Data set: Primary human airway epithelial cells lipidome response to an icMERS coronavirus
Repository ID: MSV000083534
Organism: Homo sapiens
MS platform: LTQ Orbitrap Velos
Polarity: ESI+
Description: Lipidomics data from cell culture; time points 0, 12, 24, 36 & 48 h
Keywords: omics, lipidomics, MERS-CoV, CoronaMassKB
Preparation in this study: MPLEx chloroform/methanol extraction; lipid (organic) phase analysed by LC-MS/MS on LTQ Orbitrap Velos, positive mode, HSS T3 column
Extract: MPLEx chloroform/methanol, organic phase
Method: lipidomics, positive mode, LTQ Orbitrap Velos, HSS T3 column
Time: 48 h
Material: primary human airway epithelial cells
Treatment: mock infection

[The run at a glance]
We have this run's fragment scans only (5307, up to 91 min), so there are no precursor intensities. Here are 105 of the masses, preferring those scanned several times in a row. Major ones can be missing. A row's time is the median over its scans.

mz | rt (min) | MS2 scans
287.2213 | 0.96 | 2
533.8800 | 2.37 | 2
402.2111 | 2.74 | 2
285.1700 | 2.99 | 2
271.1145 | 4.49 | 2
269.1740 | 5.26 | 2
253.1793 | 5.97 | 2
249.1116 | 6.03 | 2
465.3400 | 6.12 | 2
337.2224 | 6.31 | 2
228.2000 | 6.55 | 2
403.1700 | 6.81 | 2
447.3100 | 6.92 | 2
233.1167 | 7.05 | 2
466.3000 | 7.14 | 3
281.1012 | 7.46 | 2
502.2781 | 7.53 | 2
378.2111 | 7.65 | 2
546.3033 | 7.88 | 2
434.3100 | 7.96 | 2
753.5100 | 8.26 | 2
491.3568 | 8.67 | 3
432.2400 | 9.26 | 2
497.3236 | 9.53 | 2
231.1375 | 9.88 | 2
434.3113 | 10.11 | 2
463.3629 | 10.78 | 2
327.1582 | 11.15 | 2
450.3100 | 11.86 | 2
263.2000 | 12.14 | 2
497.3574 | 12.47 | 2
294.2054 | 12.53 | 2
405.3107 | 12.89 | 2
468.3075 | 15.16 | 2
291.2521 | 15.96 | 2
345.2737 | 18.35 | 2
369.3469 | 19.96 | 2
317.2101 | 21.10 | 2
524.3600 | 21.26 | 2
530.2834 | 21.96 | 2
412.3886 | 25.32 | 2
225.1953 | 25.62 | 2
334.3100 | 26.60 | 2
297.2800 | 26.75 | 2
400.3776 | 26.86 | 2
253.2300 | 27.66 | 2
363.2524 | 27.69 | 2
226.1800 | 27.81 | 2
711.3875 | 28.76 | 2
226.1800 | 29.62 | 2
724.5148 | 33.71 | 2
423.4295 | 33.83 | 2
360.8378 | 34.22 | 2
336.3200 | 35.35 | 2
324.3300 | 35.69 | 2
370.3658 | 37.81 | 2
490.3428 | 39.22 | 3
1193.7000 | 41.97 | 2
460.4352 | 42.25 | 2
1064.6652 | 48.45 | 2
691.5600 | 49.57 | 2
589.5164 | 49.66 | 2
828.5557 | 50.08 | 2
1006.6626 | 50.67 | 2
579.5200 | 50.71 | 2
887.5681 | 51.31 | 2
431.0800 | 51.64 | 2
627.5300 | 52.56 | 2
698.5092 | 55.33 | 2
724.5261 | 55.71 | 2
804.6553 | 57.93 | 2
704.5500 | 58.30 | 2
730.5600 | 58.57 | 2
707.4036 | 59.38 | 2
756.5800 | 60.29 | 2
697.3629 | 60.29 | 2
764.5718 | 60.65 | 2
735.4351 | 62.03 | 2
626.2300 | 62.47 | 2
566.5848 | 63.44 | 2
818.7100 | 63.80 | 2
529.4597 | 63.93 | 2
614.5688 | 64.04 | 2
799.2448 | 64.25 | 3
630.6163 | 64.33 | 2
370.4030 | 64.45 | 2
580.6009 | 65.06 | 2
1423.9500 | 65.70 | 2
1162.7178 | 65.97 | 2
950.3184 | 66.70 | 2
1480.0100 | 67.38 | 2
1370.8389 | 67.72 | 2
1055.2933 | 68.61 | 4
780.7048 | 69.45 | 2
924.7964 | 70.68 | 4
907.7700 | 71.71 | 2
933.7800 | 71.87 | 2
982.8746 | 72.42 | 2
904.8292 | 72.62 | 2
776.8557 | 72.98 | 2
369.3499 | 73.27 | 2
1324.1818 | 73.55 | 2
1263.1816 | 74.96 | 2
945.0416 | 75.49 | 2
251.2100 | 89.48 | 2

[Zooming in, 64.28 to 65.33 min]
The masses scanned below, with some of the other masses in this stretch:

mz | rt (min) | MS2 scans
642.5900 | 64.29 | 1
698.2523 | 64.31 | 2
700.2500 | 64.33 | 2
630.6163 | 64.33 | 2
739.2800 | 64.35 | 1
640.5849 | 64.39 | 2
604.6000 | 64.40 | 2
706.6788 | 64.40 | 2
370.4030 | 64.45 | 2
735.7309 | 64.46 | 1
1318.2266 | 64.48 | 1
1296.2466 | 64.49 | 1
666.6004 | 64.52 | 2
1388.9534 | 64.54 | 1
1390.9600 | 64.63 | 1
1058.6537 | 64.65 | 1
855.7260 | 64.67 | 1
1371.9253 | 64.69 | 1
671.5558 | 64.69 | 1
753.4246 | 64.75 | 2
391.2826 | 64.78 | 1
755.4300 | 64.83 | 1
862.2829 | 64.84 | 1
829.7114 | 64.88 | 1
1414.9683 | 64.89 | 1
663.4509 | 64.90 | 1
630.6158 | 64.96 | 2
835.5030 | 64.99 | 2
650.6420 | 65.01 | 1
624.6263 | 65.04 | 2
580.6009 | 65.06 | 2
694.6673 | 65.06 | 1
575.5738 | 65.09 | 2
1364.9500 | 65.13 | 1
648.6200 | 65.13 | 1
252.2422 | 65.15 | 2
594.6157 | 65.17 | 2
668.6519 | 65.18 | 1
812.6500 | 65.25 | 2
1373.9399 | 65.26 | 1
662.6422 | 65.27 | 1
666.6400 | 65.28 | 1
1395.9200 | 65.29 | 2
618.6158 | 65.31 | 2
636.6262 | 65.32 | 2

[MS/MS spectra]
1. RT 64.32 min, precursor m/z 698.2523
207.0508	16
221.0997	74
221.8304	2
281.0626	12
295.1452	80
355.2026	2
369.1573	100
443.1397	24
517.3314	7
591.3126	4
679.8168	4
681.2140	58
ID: Reads as siloxane background ion. A better scan would help confirm this. Estimated probability 0.93.

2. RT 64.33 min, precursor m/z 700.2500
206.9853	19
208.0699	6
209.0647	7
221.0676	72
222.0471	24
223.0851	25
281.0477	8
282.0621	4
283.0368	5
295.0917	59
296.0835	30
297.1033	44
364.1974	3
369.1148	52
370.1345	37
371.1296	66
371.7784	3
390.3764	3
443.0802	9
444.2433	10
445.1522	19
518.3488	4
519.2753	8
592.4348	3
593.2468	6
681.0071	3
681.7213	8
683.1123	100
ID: Reads as siloxane background ion. A better scan would help confirm this. Estimated probability 0.93.

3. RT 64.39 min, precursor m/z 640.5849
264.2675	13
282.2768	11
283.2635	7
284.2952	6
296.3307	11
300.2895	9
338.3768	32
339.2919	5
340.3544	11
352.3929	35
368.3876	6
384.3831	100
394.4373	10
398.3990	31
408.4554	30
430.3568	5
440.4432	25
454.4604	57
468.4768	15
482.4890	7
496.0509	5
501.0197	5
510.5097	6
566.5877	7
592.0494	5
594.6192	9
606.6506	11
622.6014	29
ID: Probably Cer 39:1;O4, C39H77NO5, as [M+H]+. Estimated probability 0.88.
Peak formulas, by exact mass:
- 566.5877 = C37H76NO2+ (C2H2O3 lost)
- 468.4768 = C30H62NO2+ (C9H16O3 lost)
- 454.4604 = C29H60NO2+ (C10H18O3 lost)
- 440.4432 = C28H58NO2+
- 408.4554 = C28H58N+
- 398.3990 = C25H52NO2+
- 384.3831 = C24H50NO2+
- 368.3876 = C24H50NO+
- 352.3929 = C24H50N+
- 338.3768 = C23H48N+
- 300.2895 = C18H38NO2+
- 296.3307 = C20H42N+
- 284.2952 = C18H38NO+
- 283.2635 = C18H35O2+
- 264.2675 = C18H34N+

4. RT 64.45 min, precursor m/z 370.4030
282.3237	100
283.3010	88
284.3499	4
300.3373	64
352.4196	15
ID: The ion is C24H52NO+. A better scan would help confirm this.

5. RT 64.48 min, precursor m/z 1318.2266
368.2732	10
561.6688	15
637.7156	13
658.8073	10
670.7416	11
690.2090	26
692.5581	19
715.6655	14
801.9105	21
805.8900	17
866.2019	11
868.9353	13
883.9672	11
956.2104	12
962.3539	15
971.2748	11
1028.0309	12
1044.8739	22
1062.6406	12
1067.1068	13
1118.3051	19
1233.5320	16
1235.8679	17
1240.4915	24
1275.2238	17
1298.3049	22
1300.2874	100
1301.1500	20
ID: Ion formula probably C84H162N2NaO6+. Another ion of the same compound would help confirm this. Much of the strong signal is not assigned to this ion.

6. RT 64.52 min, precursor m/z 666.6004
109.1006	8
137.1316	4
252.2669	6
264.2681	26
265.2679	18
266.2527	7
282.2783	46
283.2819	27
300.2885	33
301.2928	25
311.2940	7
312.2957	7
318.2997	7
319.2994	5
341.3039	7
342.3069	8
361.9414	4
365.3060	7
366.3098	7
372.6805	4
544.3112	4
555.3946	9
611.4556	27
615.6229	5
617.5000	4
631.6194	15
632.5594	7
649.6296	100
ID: The ion is C41H80NO5+. Much of the strong signal is not assigned to this ion.

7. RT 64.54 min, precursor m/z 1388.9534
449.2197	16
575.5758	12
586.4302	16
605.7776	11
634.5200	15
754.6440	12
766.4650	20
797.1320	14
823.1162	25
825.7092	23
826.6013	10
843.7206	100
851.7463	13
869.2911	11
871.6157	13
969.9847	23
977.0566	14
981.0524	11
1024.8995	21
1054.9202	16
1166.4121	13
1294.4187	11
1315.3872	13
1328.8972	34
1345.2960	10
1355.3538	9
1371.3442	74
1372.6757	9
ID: Ion formula probably C75H140NO17P2+. Much of the strong signal is not assigned to this ion.

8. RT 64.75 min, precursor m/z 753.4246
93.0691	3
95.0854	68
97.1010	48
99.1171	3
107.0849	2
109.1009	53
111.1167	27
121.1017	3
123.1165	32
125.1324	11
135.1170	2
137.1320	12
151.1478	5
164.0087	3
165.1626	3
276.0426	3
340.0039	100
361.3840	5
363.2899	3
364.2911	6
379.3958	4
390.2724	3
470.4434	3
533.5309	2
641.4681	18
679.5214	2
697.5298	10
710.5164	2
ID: Small ions: 151.1478 C11H19+, 137.1320 C10H17+, 125.1324 C9H17+, 123.1165 C9H15+, 111.1167 C8H15+, 109.1009 C8H13+, 97.1010 C7H13+, 95.0854 C7H11+. No formula scored well. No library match.

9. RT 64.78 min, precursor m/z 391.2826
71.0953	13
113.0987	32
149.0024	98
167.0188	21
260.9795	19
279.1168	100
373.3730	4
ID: Ion formula probably C24H39O4+. Much of the strong signal is not assigned to this ion.

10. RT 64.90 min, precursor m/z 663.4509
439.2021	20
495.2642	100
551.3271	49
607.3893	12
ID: Neutral formula C42H63O4P ([M+H]+); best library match Tris(2,4-di-tert-butylphenyl)phosphate, SMILES CC(C)(C)c1ccc(OP(=O)(Oc2ccc(C(C)(C)C)cc2C(C)(C)C)Oc2ccc(C(C)(C)C)cc2C(C)(C)C)c(C(C)(C)C)c1. (Organic acids and derivatives > Organic phosphoric acids and derivatives).
Peak formulas, by exact mass:
- 607.3893 = C38H56O4P+ (C4H8 lost)
- 551.3271 = C34H48O4P+ (C8H16 lost)
- 495.2642 = C30H40O4P+ (C12H24 lost)
- 439.2021 = C26H32O4P+

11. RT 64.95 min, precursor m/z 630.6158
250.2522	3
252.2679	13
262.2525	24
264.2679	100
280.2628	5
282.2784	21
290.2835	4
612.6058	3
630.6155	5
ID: Lipid: Cer 18:1;O2/24:1 (C42H81NO3, [M+H-H2O]+). Double-bond positions are not determined.
Peak formulas, by exact mass:
- 630.6155 = C42H80NO2+ (precursor)
- 282.2784 = C18H36NO+
- 280.2628 = C18H34NO+
- 264.2679 = C18H34N+
- 262.2525 = C18H32N+
- 252.2679 = C17H34N+

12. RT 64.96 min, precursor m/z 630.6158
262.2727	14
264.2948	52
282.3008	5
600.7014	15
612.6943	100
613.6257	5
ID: The ion is C42H80NO2+. A better scan would help confirm this. Much of the strong signal is not assigned to this ion.

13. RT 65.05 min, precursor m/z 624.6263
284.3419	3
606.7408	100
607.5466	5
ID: Ion formula probably C40H82NO3+. Much of the strong signal is not assigned to this ion.

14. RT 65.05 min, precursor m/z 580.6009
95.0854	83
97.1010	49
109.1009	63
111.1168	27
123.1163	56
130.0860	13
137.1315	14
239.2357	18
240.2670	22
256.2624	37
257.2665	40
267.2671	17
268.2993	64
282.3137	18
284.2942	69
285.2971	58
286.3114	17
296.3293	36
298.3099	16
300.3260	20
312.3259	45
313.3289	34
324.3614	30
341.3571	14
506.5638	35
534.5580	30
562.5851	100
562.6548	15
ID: C38H78NO2+; most likely C38H77NO2 as [M+H]+. No structure assigned. Estimated probability 0.96.
Peak formulas, by exact mass:
- 534.5580 = C36H72NO+ (C2H6O lost)
- 506.5638 = C35H72N+ (C3H6O2 lost)
- 324.3614 = C22H46N+
- 312.3259 = C20H42NO+
- 300.3260 = C19H42NO+
- 298.3099 = C19H40NO+
- 296.3293 = C20H42N+
- 286.3114 = C18H40NO+
- 284.2942 = C18H38NO+
- 282.3137 = C19H40N+
- 268.2993 = C18H38N+
- 267.2671 = C18H35O+
- 256.2624 = C16H34NO+
- 240.2670 = C16H34N+
- 239.2357 = C16H31O+
- 137.1315 = C10H17+
- 130.0860 = C6H12NO2+
- 123.1163 = C9H15+
- 111.1168 = C8H15+
- 109.1009 = C8H13+
- 97.1010 = C7H13+
- 95.0854 = C7H11+

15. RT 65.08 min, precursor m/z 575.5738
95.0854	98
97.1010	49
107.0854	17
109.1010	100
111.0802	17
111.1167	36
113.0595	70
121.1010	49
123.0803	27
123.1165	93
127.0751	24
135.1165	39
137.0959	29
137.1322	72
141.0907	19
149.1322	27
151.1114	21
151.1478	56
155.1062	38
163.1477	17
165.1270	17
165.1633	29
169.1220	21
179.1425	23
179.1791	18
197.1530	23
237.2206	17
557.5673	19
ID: Ion formula probably C39H75O2+. Estimated probability 0.56.
Peak formulas, by exact mass:
- 557.5673 = C39H73O+ (H2O lost)
- 237.2206 = C16H29O+
- 197.1530 = C12H21O2+
- 179.1791 = C13H23+
- 179.1425 = C12H19O+
- 169.1220 = C10H17O2+
- 165.1633 = C12H21+
- 165.1270 = C11H17O+
- 163.1477 = C12H19+
- 155.1062 = C9H15O2+
- 151.1478 = C11H19+
- 151.1114 = C10H15O+
- 149.1322 = C11H17+
- 141.0907 = C8H13O2+
- 137.1322 = C10H17+
- 137.0959 = C9H13O+
- 135.1165 = C10H15+
- 127.0751 = C7H11O2+
- 123.1165 = C9H15+
- 123.0803 = C8H11O+
- 121.1010 = C9H13+
- 113.0595 = C6H9O2+
- 111.1167 = C8H15+
- 111.0802 = C7H11O+
- 109.1010 = C8H13+
- 107.0854 = C8H11+
- 97.1010 = C7H13+
- 95.0854 = C7H11+

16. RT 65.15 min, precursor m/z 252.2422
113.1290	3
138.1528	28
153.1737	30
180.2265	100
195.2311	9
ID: The ion is C15H30N3+. A better scan would help confirm this. Much of the strong signal is not assigned to this ion.

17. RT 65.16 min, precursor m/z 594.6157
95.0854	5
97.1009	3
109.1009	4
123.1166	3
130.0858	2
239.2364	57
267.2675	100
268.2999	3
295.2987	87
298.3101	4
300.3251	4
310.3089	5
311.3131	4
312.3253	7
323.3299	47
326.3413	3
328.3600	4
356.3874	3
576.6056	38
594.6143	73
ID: Level 4: C39H79NO2 | [M+H]+.
Peak formulas, by exact mass:
- 594.6143 = C39H80NO2+ (precursor)
- 576.6056 = C39H78NO+ (H2O lost)
- 323.3299 = C22H43O+
- 312.3253 = C20H42NO+
- 310.3089 = C20H40NO+
- 295.2987 = C20H39O+
- 267.2675 = C18H35O+
- 239.2364 = C16H31O+
- 95.0854 = C7H11+

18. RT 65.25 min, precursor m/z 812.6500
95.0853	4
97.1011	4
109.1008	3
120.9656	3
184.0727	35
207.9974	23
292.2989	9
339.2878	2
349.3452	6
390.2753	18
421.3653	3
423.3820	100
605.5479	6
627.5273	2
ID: A weak lead: PE O-42:3, C47H90NO7P, [M+H]+. Estimated probability 0.50.
Peak formulas, by exact mass:
- 605.5479 = C39H73O4+
- 423.3820 = C27H51O3+
- 390.2753 = C20H41NO4P+
- 349.3452 = C24H45O+
- 292.2989 = C20H38N+
- 184.0727 = C5H15NO4P+

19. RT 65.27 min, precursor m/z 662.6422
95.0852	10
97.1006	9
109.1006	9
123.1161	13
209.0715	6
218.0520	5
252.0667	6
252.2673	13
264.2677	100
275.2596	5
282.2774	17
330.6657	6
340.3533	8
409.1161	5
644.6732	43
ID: [M+H]+ of Cer 18:1;O2/25:1, C43H83NO3 (rule-based lipid annotation).
Peak formulas, by exact mass:
- 282.2774 = C18H36NO+
- 264.2677 = C18H34N+
- 252.2673 = C17H34N+
- 123.1161 = C9H15+
- 109.1006 = C8H13+
- 97.1006 = C7H13+
- 95.0852 = C7H11+

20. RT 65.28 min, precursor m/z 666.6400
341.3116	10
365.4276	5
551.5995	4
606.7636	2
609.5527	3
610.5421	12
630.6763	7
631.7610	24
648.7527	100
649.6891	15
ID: Reads as inorganic or metal-containing ion. Estimated probability 0.65.

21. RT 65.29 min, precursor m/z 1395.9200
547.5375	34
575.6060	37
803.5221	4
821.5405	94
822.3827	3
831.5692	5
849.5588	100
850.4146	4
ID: Ion formula probably C75H138NaO17P2+. A better scan would help confirm this. Much of the strong signal is not assigned to this ion.

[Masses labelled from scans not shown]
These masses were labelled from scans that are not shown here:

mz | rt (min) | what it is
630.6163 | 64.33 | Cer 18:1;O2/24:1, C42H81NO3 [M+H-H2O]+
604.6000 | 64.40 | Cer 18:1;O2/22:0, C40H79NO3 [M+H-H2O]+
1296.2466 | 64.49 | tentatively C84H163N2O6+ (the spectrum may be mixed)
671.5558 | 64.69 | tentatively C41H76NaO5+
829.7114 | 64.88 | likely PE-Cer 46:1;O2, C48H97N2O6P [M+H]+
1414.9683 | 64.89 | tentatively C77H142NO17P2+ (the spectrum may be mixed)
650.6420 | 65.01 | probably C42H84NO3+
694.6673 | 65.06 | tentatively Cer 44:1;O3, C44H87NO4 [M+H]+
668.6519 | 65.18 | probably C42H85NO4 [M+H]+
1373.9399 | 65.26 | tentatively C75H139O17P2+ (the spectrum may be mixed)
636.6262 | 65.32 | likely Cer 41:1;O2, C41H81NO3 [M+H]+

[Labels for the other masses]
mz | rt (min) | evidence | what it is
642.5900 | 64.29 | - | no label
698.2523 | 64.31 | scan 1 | probably a siloxane background ion
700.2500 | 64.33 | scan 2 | probably a siloxane background ion
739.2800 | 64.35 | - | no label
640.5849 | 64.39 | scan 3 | likely Cer 39:1;O4, C39H77NO5 [M+H]+
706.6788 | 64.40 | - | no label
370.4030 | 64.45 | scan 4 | probably C24H52NO+
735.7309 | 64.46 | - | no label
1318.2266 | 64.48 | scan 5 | tentatively C84H162N2NaO6+ (the spectrum may be mixed)
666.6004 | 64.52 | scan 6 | probably C41H80NO5+ (the spectrum may be mixed)
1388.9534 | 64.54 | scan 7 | tentatively C75H140NO17P2+ (the spectrum may be mixed)
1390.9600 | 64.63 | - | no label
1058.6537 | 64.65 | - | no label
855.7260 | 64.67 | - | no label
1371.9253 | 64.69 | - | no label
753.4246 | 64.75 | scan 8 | no label
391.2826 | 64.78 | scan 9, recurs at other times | tentatively C24H39O4+ (the spectrum may be mixed) (perhaps background, or a peak's tail)
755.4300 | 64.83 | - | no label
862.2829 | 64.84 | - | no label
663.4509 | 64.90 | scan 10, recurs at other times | putatively Tris(2,4-di-tert-butylphenyl)phosphate, C42H63O4P [M+H]+, usually a lab contaminant (perhaps background, or a peak's tail)
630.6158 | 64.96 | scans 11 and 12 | Cer 18:1;O2/24:1, C42H81NO3 [M+H-H2O]+
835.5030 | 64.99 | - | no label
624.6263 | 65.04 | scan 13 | tentatively C40H82NO3+ (the spectrum may be mixed)
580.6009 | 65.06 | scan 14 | probably C38H77NO2 [M+H]+
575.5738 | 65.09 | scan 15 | tentatively C39H75O2+
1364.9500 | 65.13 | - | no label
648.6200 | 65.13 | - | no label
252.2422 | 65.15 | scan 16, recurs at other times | probably C15H30N3+ (the spectrum may be mixed) (perhaps background, or a peak's tail)
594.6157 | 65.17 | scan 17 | probably C39H79NO2 [M+H]+
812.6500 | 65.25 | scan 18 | tentatively PE O-42:3, C47H90NO7P [M+H]+
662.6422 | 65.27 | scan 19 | Cer 18:1;O2/25:1, C43H83NO3 [M+H]+
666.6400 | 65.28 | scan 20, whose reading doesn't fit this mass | no label
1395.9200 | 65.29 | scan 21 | tentatively C75H138NaO17P2+ (the spectrum may be mixed)
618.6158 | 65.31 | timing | probably [M+H-H2O]+ of the molecule that gives 636.6262 (likely Cer 41:1;O2)

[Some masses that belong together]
- At 65.32 min, 2 masses probably come from one molecule, likely Cer 41:1;O2 (C41H81NO3): 636.6262 [M+H]+ and 618.6158 [M+H-H2O]+.